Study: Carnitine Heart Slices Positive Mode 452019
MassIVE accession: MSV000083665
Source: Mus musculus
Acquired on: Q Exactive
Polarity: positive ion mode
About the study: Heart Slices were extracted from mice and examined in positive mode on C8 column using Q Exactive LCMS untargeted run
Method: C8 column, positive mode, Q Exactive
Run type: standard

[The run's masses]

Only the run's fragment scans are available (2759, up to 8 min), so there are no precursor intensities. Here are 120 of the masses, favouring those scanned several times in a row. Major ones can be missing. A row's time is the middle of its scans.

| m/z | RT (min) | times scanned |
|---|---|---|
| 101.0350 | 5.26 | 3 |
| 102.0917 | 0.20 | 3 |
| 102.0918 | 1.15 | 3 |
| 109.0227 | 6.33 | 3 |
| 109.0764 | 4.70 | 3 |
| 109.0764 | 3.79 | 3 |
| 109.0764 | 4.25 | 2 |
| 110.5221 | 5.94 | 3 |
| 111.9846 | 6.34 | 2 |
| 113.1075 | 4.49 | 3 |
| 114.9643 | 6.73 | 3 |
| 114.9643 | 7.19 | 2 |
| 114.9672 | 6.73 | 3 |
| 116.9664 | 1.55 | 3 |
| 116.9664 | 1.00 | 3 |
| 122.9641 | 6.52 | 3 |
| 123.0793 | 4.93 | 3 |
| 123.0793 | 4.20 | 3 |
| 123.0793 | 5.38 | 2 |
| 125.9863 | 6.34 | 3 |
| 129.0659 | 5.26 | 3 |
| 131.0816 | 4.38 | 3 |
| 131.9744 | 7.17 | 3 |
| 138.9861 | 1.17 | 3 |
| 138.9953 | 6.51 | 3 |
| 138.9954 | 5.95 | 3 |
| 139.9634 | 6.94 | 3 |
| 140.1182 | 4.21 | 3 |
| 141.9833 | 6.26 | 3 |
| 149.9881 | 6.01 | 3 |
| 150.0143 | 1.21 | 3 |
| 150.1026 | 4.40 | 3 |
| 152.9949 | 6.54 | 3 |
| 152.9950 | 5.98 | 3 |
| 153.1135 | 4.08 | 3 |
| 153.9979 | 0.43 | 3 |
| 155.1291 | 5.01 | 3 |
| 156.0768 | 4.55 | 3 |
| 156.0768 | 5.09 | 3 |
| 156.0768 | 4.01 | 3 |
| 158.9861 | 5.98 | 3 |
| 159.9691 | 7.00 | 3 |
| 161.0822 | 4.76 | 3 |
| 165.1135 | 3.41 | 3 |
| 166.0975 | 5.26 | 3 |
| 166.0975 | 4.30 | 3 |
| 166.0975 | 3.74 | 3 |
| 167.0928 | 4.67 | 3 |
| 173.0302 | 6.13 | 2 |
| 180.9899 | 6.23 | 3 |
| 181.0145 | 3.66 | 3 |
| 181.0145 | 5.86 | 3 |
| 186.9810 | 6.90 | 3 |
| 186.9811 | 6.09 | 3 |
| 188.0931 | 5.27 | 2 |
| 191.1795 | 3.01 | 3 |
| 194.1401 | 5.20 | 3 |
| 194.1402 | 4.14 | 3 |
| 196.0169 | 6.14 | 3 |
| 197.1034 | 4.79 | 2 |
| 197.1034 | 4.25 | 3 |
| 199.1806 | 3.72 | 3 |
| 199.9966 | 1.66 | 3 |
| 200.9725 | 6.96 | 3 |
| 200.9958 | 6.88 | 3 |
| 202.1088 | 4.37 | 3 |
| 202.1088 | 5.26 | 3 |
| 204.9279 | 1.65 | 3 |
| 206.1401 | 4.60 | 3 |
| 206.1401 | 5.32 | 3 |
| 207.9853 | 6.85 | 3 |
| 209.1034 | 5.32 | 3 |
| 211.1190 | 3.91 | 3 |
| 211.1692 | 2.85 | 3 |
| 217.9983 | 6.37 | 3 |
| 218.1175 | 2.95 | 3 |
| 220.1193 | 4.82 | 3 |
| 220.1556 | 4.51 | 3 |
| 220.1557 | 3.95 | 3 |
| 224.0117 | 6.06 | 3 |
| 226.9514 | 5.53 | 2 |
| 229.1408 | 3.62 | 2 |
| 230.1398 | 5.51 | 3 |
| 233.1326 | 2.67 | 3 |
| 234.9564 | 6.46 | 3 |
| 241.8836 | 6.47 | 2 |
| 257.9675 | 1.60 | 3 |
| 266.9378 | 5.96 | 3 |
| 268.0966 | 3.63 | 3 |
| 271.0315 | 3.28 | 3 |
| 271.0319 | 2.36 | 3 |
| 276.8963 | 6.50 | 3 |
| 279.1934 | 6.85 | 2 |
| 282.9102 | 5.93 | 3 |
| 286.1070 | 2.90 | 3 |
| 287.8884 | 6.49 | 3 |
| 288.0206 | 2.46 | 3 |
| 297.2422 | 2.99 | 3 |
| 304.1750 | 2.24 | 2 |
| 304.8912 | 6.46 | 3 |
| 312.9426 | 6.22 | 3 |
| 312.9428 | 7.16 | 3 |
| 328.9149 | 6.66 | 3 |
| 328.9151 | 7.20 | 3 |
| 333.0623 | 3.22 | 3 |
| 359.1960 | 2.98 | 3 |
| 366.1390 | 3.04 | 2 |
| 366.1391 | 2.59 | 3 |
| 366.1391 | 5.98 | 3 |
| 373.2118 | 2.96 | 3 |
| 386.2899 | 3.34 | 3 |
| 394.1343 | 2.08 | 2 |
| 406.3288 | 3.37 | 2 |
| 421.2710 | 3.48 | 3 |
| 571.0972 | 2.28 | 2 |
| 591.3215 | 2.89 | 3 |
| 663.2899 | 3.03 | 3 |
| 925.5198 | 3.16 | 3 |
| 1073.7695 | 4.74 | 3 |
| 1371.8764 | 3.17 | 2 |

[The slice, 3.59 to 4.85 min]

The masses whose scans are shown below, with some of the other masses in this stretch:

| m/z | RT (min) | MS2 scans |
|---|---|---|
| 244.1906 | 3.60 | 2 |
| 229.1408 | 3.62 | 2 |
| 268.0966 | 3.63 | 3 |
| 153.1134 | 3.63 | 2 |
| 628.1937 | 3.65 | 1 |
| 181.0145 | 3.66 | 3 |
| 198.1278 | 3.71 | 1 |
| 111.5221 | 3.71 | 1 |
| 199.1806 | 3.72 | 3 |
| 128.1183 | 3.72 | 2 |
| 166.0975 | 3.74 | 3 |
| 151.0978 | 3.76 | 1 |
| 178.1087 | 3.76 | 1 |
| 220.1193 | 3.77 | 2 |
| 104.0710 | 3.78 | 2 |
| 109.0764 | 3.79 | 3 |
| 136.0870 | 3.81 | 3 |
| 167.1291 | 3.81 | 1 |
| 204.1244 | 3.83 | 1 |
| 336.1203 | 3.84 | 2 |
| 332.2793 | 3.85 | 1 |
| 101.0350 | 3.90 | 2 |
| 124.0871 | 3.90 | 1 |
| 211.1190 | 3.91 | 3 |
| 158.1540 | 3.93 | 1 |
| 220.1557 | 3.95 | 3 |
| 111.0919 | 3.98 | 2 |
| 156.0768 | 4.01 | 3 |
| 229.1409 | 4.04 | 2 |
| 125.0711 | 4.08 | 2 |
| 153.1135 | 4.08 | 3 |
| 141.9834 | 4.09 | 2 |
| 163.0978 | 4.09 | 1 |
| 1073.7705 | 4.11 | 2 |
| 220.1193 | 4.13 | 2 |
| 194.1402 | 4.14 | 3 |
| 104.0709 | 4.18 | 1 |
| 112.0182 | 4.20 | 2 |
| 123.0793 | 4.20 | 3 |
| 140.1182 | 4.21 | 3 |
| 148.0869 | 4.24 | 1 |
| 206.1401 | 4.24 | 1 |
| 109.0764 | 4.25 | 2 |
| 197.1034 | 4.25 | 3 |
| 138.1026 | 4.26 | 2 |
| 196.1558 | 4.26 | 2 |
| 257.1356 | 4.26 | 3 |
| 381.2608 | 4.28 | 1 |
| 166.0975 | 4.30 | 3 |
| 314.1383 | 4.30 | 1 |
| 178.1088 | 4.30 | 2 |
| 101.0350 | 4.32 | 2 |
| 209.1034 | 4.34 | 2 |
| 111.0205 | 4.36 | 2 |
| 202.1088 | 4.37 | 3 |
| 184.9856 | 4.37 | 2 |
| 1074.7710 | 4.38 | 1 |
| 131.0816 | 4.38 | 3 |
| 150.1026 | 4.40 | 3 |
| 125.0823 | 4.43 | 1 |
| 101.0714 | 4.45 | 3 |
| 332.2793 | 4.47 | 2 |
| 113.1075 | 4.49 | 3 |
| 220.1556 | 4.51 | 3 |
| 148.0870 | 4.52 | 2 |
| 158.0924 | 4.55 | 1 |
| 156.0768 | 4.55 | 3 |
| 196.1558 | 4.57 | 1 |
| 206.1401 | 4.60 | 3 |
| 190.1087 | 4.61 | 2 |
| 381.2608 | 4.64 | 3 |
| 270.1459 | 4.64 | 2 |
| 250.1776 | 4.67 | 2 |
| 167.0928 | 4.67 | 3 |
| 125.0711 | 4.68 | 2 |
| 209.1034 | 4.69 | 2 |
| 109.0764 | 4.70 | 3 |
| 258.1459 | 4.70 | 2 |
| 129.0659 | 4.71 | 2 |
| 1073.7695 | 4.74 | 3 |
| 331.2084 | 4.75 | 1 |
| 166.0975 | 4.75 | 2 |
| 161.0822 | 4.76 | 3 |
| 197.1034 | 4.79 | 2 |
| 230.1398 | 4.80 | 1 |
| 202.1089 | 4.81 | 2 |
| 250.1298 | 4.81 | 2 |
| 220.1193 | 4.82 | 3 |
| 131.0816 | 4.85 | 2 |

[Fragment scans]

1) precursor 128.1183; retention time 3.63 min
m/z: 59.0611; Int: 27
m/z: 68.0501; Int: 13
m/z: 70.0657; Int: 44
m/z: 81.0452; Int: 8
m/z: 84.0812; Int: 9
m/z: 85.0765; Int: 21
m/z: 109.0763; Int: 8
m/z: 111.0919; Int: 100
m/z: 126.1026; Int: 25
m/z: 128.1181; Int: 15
The ion is C6H14N3+. Estimated probability 0.99.
Annotated peaks:
  128.1181: C6H14N3+ precursor
  111.0919: C6H11N2+
  85.0765: C4H9N2+
  84.0812: C5H10N+
  70.0657: C4H8N+
  68.0501: C4H6N+
  59.0611: C2H7N2+

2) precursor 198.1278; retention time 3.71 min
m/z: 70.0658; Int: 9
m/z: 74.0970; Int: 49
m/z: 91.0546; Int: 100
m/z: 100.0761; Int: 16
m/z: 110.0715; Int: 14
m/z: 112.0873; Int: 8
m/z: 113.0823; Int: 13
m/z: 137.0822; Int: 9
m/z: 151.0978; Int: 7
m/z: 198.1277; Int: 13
The ion is C14H16N+. Estimated probability 1.00.
Annotated peaks:
  198.1277: C14H16N+ precursor
  91.0546: C7H7+
  70.0658: C4H8N+

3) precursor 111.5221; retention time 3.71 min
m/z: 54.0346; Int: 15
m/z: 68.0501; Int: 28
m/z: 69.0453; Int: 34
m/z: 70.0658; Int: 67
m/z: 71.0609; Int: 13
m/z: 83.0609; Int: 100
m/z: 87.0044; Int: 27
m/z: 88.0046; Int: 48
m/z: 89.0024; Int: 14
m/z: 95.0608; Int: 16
Formula: undetermined. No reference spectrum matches.

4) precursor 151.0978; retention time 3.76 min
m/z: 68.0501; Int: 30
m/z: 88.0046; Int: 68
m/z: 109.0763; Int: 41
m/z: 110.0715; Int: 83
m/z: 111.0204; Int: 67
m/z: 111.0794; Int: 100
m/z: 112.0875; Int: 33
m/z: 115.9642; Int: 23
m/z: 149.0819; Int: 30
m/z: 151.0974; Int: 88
The ion is C7H11N4+. Estimated probability 0.91.
Annotated peaks:
  151.0974: C7H11N4+ precursor
  112.0875: C5H10N3+
  110.0715: C5H8N3+
  109.0763: C6H9N2+
  68.0501: C4H6N+

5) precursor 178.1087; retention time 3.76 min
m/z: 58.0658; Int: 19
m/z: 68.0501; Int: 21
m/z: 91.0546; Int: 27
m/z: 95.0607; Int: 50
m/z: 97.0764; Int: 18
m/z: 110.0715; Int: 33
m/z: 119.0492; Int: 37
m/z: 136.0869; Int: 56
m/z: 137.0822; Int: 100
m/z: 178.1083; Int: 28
The ion is C8H12N5+. Estimated probability 1.00.
Annotated peaks:
  178.1083: C8H12N5+ precursor
  137.0822: C6H9N4+
  136.0869: C7H10N3+
  110.0715: C5H8N3+
  97.0764: C5H9N2+
  95.0607: C5H7N2+
  68.0501: C4H6N+
  58.0658: C3H8N+

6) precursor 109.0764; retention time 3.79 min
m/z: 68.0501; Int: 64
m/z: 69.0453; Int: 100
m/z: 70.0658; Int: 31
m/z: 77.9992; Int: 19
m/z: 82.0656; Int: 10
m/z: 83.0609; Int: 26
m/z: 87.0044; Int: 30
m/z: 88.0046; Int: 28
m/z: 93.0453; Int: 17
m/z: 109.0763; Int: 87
The ion is C6H9N2+. Estimated probability 0.90.
Annotated peaks:
  109.0763: C6H9N2+ precursor
  93.0453: C5H5N2+
  83.0609: C4H7N2+
  82.0656: C5H8N+
  70.0658: C4H8N+
  69.0453: C3H5N2+
  68.0501: C4H6N+

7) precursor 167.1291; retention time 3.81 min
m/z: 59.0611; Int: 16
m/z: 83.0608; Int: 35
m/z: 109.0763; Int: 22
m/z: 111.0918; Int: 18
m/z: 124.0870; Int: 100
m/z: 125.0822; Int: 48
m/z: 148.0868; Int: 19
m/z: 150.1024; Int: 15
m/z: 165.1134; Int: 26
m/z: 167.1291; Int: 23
The ion is C8H15N4+. Estimated probability 0.96.
Annotated peaks:
  167.1291: C8H15N4+ precursor
  150.1024: C8H12N3+
  125.0822: C5H9N4+
  124.0870: C6H10N3+
  111.0918: C6H11N2+
  109.0763: C6H9N2+
  83.0608: C4H7N2+
  59.0611: C2H7N2+

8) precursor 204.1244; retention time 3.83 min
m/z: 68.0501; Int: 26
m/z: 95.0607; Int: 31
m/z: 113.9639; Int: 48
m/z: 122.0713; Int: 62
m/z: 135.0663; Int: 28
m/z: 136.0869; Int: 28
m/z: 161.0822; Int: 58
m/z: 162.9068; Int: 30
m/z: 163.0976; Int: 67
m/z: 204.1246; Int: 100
The ion is C10H14N5+. Estimated probability 0.92.
Annotated peaks:
  204.1246: C10H14N5+ precursor
  163.0976: C8H11N4+
  161.0822: C8H9N4+
  136.0869: C7H10N3+
  135.0663: C6H7N4+
  122.0713: C6H8N3+
  95.0607: C5H7N2+
  68.0501: C4H6N+

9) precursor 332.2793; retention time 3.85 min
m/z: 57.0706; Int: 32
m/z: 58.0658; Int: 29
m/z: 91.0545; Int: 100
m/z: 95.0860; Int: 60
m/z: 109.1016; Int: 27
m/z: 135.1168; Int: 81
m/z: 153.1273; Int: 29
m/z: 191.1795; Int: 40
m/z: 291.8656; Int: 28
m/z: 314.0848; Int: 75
The ion is C18H38NO4+. Estimated probability 0.91.
Annotated peaks:
  153.1273: C10H17O+
  135.1168: C10H15+
  109.1016: C8H13+
  95.0860: C7H11+
  91.0545: C7H7+
  57.0706: C4H9+

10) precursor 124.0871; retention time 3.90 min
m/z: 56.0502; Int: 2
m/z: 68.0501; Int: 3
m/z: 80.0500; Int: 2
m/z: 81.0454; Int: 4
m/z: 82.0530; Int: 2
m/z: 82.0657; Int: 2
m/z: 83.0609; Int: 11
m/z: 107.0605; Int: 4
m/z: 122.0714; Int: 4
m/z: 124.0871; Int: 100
The ion is C6H10N3+. Estimated probability 1.00.
Annotated peaks:
  124.0871: C6H10N3+ precursor
  107.0605: C6H7N2+
  83.0609: C4H7N2+
  82.0657: C5H8N+
  81.0454: C4H5N2+
  80.0500: C5H6N+
  68.0501: C4H6N+
  56.0502: C3H6N+

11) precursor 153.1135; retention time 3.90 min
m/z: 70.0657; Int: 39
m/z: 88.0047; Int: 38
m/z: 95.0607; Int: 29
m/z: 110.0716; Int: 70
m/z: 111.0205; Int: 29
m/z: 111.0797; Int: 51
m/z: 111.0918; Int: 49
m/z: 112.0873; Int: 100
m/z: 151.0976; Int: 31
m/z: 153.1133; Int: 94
The ion is C7H13N4+. Estimated probability 1.00.
Annotated peaks:
  153.1133: C7H13N4+ precursor
  112.0873: C5H10N3+
  111.0918: C6H11N2+
  110.0716: C5H8N3+
  95.0607: C5H7N2+
  70.0657: C4H8N+

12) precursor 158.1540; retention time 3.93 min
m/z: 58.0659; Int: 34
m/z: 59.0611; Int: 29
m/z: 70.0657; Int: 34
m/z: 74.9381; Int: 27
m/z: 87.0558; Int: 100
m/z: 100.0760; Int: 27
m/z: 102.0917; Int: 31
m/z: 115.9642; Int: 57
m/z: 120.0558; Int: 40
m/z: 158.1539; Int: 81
Ion formula probably C9H20NO+. Some main peaks are unassigned, so the spectrum may be mixed.

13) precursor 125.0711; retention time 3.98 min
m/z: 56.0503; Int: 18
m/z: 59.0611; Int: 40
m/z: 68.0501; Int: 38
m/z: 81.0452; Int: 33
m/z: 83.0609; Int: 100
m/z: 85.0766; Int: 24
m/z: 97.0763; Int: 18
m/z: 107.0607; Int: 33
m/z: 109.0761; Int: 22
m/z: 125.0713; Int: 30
The ion is C6H9N2O+. Estimated probability 0.99.
Annotated peaks:
  125.0713: C6H9N2O+ precursor
  107.0607: C6H7N2+
  97.0763: C5H9N2+
  83.0609: C4H7N2+
  81.0452: C4H5N2+
  68.0501: C4H6N+
  59.0611: C2H7N2+
  56.0503: C3H6N+

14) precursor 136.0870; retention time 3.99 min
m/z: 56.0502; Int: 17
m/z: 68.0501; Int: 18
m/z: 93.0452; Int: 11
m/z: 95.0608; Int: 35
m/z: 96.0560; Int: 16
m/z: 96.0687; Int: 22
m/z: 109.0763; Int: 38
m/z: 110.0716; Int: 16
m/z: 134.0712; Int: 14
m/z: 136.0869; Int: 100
The ion is C7H10N3+. Estimated probability 1.00.
Annotated peaks:
  136.0869: C7H10N3+ precursor
  110.0716: C5H8N3+
  109.0763: C6H9N2+
  96.0560: C4H6N3+
  95.0608: C5H7N2+
  93.0452: C5H5N2+
  68.0501: C4H6N+
  56.0502: C3H6N+

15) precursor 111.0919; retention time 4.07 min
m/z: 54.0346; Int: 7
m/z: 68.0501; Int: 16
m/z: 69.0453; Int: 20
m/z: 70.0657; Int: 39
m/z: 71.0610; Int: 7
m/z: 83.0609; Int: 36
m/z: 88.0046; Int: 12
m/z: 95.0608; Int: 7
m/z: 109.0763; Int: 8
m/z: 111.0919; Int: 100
The ion is C6H11N2+. Estimated probability 0.95.
Annotated peaks:
  111.0919: C6H11N2+ precursor
  95.0608: C5H7N2+
  83.0609: C4H7N2+
  71.0610: C3H7N2+
  70.0657: C4H8N+
  69.0453: C3H5N2+
  68.0501: C4H6N+
  54.0346: C3H4N+

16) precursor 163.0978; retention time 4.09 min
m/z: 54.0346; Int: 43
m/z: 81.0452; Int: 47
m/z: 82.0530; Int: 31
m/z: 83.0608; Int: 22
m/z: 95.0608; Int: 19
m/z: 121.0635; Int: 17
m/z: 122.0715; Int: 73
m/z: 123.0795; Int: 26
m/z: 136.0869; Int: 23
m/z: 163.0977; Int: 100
The ion is C8H11N4+. Estimated probability 1.00.
Annotated peaks:
  163.0977: C8H11N4+ precursor
  136.0869: C7H10N3+
  123.0795: C6H9N3+•
  122.0715: C6H8N3+
  121.0635: C6H7N3+•
  95.0608: C5H7N2+
  83.0608: C4H7N2+
  81.0452: C4H5N2+
  54.0346: C3H4N+

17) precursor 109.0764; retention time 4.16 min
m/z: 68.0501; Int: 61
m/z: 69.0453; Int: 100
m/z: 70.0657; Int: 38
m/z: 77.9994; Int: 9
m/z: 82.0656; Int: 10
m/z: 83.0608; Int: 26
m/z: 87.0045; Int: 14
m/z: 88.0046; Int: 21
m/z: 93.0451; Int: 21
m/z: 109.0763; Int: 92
The ion is C6H9N2+. Estimated probability 0.90.
Annotated peaks:
  109.0763: C6H9N2+ precursor
  93.0451: C5H5N2+
  83.0608: C4H7N2+
  82.0656: C5H8N+
  70.0657: C4H8N+
  69.0453: C3H5N2+
  68.0501: C4H6N+

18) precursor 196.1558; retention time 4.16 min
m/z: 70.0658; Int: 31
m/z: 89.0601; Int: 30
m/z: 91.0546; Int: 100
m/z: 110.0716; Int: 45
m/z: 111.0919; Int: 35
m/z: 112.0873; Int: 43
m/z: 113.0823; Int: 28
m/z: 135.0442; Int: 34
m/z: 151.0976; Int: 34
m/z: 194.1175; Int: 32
The ion is C9H18N5+. Another ion of the same compound would help confirm this. Estimated probability 0.94.
Annotated peaks:
  151.0976: C7H11N4+
  113.0823: C4H9N4+
  112.0873: C5H10N3+
  111.0919: C6H11N2+
  110.0716: C5H8N3+
  70.0658: C4H8N+

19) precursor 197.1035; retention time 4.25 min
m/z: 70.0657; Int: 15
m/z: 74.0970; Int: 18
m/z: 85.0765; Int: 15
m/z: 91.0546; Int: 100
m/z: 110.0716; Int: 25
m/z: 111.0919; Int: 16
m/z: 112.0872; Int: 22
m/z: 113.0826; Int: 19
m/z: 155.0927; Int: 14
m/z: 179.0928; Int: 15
The ion is C8H13N4O2+. A better scan would help confirm this. Estimated probability 0.95.
Annotated peaks:
  179.0928: C8H11N4O+
  155.0927: C6H11N4O+
  113.0826: C4H9N4+
  112.0872: C5H10N3+
  111.0919: C6H11N2+
  110.0716: C5H8N3+
  85.0765: C4H9N2+
  70.0657: C4H8N+

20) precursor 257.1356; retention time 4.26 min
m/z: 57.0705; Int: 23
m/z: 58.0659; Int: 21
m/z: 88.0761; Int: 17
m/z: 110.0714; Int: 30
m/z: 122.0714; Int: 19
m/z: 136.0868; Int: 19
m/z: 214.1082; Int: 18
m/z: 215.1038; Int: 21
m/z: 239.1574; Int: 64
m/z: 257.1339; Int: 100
Fragments with one fitting formula: 136.0868 C7H10N3+, 122.0714 C6H8N3+, 110.0714 C5H8N3+, 88.0761 C4H10NO+. Commonly read as 110.0714 (histidine immonium), though other structures fit. Formula: undetermined. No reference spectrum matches.

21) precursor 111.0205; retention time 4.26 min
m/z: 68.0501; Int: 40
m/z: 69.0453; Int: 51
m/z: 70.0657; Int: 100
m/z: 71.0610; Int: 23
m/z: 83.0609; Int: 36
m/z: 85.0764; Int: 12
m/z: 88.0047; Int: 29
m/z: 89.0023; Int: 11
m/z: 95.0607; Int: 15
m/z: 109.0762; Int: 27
Formula: undetermined. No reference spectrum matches.

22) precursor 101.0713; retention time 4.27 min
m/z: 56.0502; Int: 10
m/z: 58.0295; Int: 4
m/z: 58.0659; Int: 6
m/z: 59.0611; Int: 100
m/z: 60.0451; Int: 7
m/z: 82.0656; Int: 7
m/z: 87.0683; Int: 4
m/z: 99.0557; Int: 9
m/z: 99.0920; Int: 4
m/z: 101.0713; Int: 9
C4H9N2O+; most likely C4H8N2O as [M+H]+. No structure assigned. Estimated probability 0.82.
Annotated peaks:
  101.0713: C4H9N2O+ precursor
  60.0451: C2H6NO+
  59.0611: C2H7N2+
  58.0659: C3H8N+
  56.0502: C3H6N+

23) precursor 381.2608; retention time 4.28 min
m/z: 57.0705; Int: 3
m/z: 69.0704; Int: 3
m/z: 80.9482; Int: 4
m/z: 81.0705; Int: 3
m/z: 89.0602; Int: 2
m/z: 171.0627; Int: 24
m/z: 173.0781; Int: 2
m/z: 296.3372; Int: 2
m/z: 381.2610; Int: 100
Ion formula probably C20H38NaO5+. Another ion of the same compound would help confirm this. Estimated probability 0.81.
Annotated peaks:
  381.2610: C20H38NaO5+ precursor
  173.0781: C6H14NaO4+
  171.0627: C6H12NaO4+
  81.0705: C6H9+
  69.0704: C5H9+
  57.0705: C4H9+

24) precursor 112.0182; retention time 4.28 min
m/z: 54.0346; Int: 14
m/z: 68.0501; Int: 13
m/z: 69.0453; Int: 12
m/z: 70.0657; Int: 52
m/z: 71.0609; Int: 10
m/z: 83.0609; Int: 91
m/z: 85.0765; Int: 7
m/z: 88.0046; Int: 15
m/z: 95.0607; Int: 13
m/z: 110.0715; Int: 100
Formula: undetermined. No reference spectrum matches.

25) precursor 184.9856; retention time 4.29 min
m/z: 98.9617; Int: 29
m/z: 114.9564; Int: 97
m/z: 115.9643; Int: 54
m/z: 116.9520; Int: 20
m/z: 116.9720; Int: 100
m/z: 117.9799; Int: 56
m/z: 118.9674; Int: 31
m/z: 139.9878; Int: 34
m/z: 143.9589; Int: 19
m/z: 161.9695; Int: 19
Reads as inorganic or metal-containing ion. Estimated probability 0.80.

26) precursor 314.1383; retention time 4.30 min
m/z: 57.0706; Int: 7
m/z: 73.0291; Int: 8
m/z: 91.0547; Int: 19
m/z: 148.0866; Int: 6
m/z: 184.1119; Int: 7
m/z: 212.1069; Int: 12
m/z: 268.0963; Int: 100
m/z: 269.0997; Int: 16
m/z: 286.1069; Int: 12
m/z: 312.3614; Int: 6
[M+H]+ of C18H19NO4, probably Coumarin 314, CCOC(=O)c1cc2cc3c4c(c2oc1=O)CCCN4CCC3. Estimated probability 0.80. Class: Coumarins and derivatives.
Candidates for C18H19NO4 [M+H]+, with the chance of each:
  Coumarin 314, CCOC(=O)c1cc2cc3c4c(c2oc1=O)CCCN4CCC3 (0.80)
  something else (0.20)
Annotated peaks:
  286.1069: C16H16NO4+
  268.0963: C16H14NO3+
  212.1069: C14H14NO+
  184.1119: C13H14N+
  91.0547: C7H7+ benzyl/tropylium
  73.0291: C3H5O2+
  57.0706: C4H9+

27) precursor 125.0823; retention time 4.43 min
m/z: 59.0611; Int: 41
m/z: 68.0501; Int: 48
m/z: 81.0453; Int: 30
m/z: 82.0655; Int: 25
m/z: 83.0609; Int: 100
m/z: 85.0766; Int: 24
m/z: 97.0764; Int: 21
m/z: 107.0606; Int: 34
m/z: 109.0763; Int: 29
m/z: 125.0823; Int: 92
Ion formula probably C5H9N4+. Estimated probability 0.67.
Annotated peaks:
  125.0823: C5H9N4+ precursor
  85.0766: C4H9N2+
  83.0609: C4H7N2+
  81.0453: C4H5N2+
  68.0501: C4H6N+
  59.0611: C2H7N2+

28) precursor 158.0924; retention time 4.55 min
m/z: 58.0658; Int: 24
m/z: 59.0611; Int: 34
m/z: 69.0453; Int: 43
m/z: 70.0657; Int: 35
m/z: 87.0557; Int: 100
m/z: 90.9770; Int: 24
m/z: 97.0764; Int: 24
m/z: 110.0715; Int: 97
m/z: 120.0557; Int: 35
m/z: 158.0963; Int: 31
C6H12N3O2+; most likely C6H11N3O2 as [M+H]+. No structure assigned. Estimated probability 0.84.
Annotated peaks:
  110.0715: C5H8N3+
  97.0764: C5H9N2+
  87.0557: C3H7N2O+
  70.0657: C4H8N+
  69.0453: C3H5N2+
  59.0611: C2H7N2+
  58.0658: C3H8N+

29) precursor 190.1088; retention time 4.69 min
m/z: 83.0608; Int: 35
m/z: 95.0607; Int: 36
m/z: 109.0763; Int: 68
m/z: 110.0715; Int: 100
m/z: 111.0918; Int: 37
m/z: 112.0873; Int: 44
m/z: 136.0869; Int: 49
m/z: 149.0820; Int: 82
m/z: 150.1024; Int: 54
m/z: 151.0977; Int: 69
Ion formula probably C9H12N5+. Estimated probability 0.53.
Annotated peaks:
  151.0977: C7H11N4+
  150.1024: C8H12N3+
  149.0820: C7H9N4+
  136.0869: C7H10N3+
  112.0873: C5H10N3+
  110.0715: C5H8N3+
  109.0763: C6H9N2+
  95.0607: C5H7N2+
  83.0608: C4H7N2+

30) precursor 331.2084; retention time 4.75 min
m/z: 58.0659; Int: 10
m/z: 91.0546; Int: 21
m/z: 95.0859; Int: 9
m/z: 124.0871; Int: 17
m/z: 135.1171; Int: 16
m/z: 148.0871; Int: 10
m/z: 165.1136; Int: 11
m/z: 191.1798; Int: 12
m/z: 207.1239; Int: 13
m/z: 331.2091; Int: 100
Ion formula probably C13H27N6O4+. The call may need more than this one scan. Estimated probability 0.56.
Annotated peaks:
  331.2091: C13H27N6O4+ precursor
  207.1239: C10H15N4O+
  165.1136: C8H13N4+
  148.0871: C8H10N3+
  124.0871: C6H10N3+
  95.0859: C7H11+
  91.0546: C7H7+
  58.0659: C3H8N+

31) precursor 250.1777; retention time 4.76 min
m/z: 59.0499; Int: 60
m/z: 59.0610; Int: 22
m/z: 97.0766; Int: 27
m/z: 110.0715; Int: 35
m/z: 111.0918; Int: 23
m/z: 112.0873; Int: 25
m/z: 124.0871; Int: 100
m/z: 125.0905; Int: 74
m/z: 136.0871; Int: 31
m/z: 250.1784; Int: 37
Formula: undetermined. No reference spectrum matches.

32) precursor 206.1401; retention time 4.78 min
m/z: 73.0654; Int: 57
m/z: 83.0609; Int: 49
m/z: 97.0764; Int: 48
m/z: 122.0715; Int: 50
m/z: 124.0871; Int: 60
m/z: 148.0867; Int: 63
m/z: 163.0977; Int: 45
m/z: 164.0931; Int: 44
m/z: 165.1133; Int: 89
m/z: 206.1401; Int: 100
The ion is C10H16N5+. A better scan would help confirm this. Estimated probability 0.90.
Annotated peaks:
  206.1401: C10H16N5+ precursor
  165.1133: C8H13N4+
  164.0931: C7H10N5+
  163.0977: C8H11N4+
  148.0867: C8H10N3+
  124.0871: C6H10N3+
  122.0715: C6H8N3+
  97.0764: C5H9N2+
  83.0609: C4H7N2+

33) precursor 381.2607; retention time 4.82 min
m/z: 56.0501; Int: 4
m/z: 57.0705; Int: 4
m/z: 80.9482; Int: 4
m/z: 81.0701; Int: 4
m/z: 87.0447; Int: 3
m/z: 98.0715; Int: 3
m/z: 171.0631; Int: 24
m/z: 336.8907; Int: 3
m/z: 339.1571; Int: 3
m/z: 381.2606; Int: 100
Ion formula probably C20H38NaO5+. Another ion of the same compound would help confirm this. Estimated probability 0.74.
Annotated peaks:
  381.2606: C20H38NaO5+ precursor
  171.0631: C6H12NaO4+
  87.0447: C4H7O2+
  81.0701: C6H9+
  57.0705: C4H9+

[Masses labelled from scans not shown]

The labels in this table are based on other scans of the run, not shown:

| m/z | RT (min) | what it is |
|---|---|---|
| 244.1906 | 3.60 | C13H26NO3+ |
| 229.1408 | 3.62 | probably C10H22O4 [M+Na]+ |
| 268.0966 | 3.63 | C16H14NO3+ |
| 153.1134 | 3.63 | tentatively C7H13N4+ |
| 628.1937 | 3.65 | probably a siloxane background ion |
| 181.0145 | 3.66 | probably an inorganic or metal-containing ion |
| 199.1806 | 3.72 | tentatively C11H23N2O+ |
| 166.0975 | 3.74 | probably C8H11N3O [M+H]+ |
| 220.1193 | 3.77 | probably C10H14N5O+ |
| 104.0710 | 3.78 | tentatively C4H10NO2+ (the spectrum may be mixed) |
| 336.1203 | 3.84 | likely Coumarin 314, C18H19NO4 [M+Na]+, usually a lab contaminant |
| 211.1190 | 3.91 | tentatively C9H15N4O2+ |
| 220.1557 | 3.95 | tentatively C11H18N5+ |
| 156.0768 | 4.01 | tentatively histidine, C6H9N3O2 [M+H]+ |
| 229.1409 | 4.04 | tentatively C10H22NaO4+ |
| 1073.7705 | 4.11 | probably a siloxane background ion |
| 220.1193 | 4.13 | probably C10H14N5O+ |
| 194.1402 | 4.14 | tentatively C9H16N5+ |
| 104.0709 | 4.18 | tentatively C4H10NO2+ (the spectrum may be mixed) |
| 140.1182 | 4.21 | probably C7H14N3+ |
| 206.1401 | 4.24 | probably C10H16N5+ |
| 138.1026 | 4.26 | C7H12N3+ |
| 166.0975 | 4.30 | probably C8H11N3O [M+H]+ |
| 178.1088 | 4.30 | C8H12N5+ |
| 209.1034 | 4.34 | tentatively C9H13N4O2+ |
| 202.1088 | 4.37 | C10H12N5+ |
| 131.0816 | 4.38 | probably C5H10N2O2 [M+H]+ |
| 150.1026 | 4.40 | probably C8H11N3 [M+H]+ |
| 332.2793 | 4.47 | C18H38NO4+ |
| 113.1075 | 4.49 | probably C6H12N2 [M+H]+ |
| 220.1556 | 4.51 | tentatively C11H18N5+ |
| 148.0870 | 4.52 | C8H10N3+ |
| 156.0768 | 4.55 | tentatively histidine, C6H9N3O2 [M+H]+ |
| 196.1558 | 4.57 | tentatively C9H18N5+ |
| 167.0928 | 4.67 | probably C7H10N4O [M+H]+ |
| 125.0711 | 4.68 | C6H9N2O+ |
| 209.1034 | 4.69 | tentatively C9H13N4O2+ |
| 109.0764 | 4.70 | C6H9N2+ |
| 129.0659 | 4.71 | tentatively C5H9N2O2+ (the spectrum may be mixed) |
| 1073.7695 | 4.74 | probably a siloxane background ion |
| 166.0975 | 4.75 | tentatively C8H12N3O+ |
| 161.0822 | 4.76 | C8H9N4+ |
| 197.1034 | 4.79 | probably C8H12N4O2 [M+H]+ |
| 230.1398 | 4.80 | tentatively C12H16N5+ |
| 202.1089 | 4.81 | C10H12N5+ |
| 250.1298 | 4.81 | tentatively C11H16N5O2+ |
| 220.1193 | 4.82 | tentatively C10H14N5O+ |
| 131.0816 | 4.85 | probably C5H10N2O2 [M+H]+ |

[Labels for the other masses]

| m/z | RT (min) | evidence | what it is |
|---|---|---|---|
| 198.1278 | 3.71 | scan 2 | C14H16N+ |
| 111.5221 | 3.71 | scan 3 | unknown |
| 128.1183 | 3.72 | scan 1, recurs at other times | C6H14N3+ (perhaps background, or a peak's tail) |
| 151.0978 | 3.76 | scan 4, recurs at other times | C7H11N4+ (perhaps background, or a peak's tail) |
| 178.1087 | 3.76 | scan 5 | C8H12N5+ |
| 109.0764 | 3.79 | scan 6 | C6H9N2+ |
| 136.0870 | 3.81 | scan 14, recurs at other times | C7H10N3+ (perhaps background, or a peak's tail) |
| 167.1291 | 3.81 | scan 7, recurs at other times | C8H15N4+ (perhaps background, or a peak's tail) |
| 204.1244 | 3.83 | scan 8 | C10H14N5+ |
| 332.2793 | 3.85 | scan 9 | C18H38NO4+ |
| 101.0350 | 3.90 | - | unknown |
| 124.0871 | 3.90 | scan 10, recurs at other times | C6H10N3+ (perhaps background, or a peak's tail) |
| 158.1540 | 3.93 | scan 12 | tentatively C9H20NO+ (the spectrum may be mixed) |
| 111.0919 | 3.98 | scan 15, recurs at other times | C6H11N2+ (perhaps background, or a peak's tail) |
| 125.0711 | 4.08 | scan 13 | C6H9N2O+ |
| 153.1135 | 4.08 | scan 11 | C7H13N4+ |
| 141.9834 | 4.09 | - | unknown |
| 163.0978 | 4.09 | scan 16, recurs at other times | C8H11N4+ (perhaps background, or a peak's tail) |
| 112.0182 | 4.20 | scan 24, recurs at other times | unknown (perhaps background, or a peak's tail) |
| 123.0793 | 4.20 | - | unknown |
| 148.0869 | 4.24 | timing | probably [M+H-H2O]+ of the molecule that gives 166.0975 (C8H11N3O) |
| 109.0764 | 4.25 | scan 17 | C6H9N2+ |
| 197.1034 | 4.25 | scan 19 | probably C8H13N4O2+ |
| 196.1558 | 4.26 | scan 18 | probably C9H18N5+ |
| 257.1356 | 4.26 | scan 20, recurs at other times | unknown (perhaps background, or a peak's tail) |
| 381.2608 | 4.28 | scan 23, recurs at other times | tentatively C20H38NaO5+ (perhaps background, or a peak's tail) |
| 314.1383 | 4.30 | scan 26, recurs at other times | likely Coumarin 314, C18H19NO4 [M+H]+, usually a lab contaminant (perhaps background, or a peak's tail) |
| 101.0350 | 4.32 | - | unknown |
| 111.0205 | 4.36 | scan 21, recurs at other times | unknown (perhaps background, or a peak's tail) |
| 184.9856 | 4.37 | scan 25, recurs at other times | probably an inorganic or metal-containing ion (perhaps background, or a peak's tail) |
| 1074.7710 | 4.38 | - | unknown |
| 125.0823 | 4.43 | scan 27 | tentatively C5H9N4+ |
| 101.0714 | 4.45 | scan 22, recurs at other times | probably C4H8N2O [M+H]+ (perhaps background, or a peak's tail) |
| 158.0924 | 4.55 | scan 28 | probably C6H11N3O2 [M+H]+ |
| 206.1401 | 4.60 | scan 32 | probably C10H16N5+ |
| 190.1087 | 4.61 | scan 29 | tentatively C9H12N5+ |
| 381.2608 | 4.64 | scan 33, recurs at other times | tentatively C20H38NaO5+ (perhaps background, or a peak's tail) |
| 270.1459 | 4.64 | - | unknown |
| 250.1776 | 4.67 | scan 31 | unknown |
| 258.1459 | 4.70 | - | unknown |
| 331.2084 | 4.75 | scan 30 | tentatively C13H27N6O4+ |

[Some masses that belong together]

- At 4.30 min, 2 masses probably come from one molecule, C8H11N3O: 166.0975 [M+H]+ and 148.0869 [M+H-H2O]+.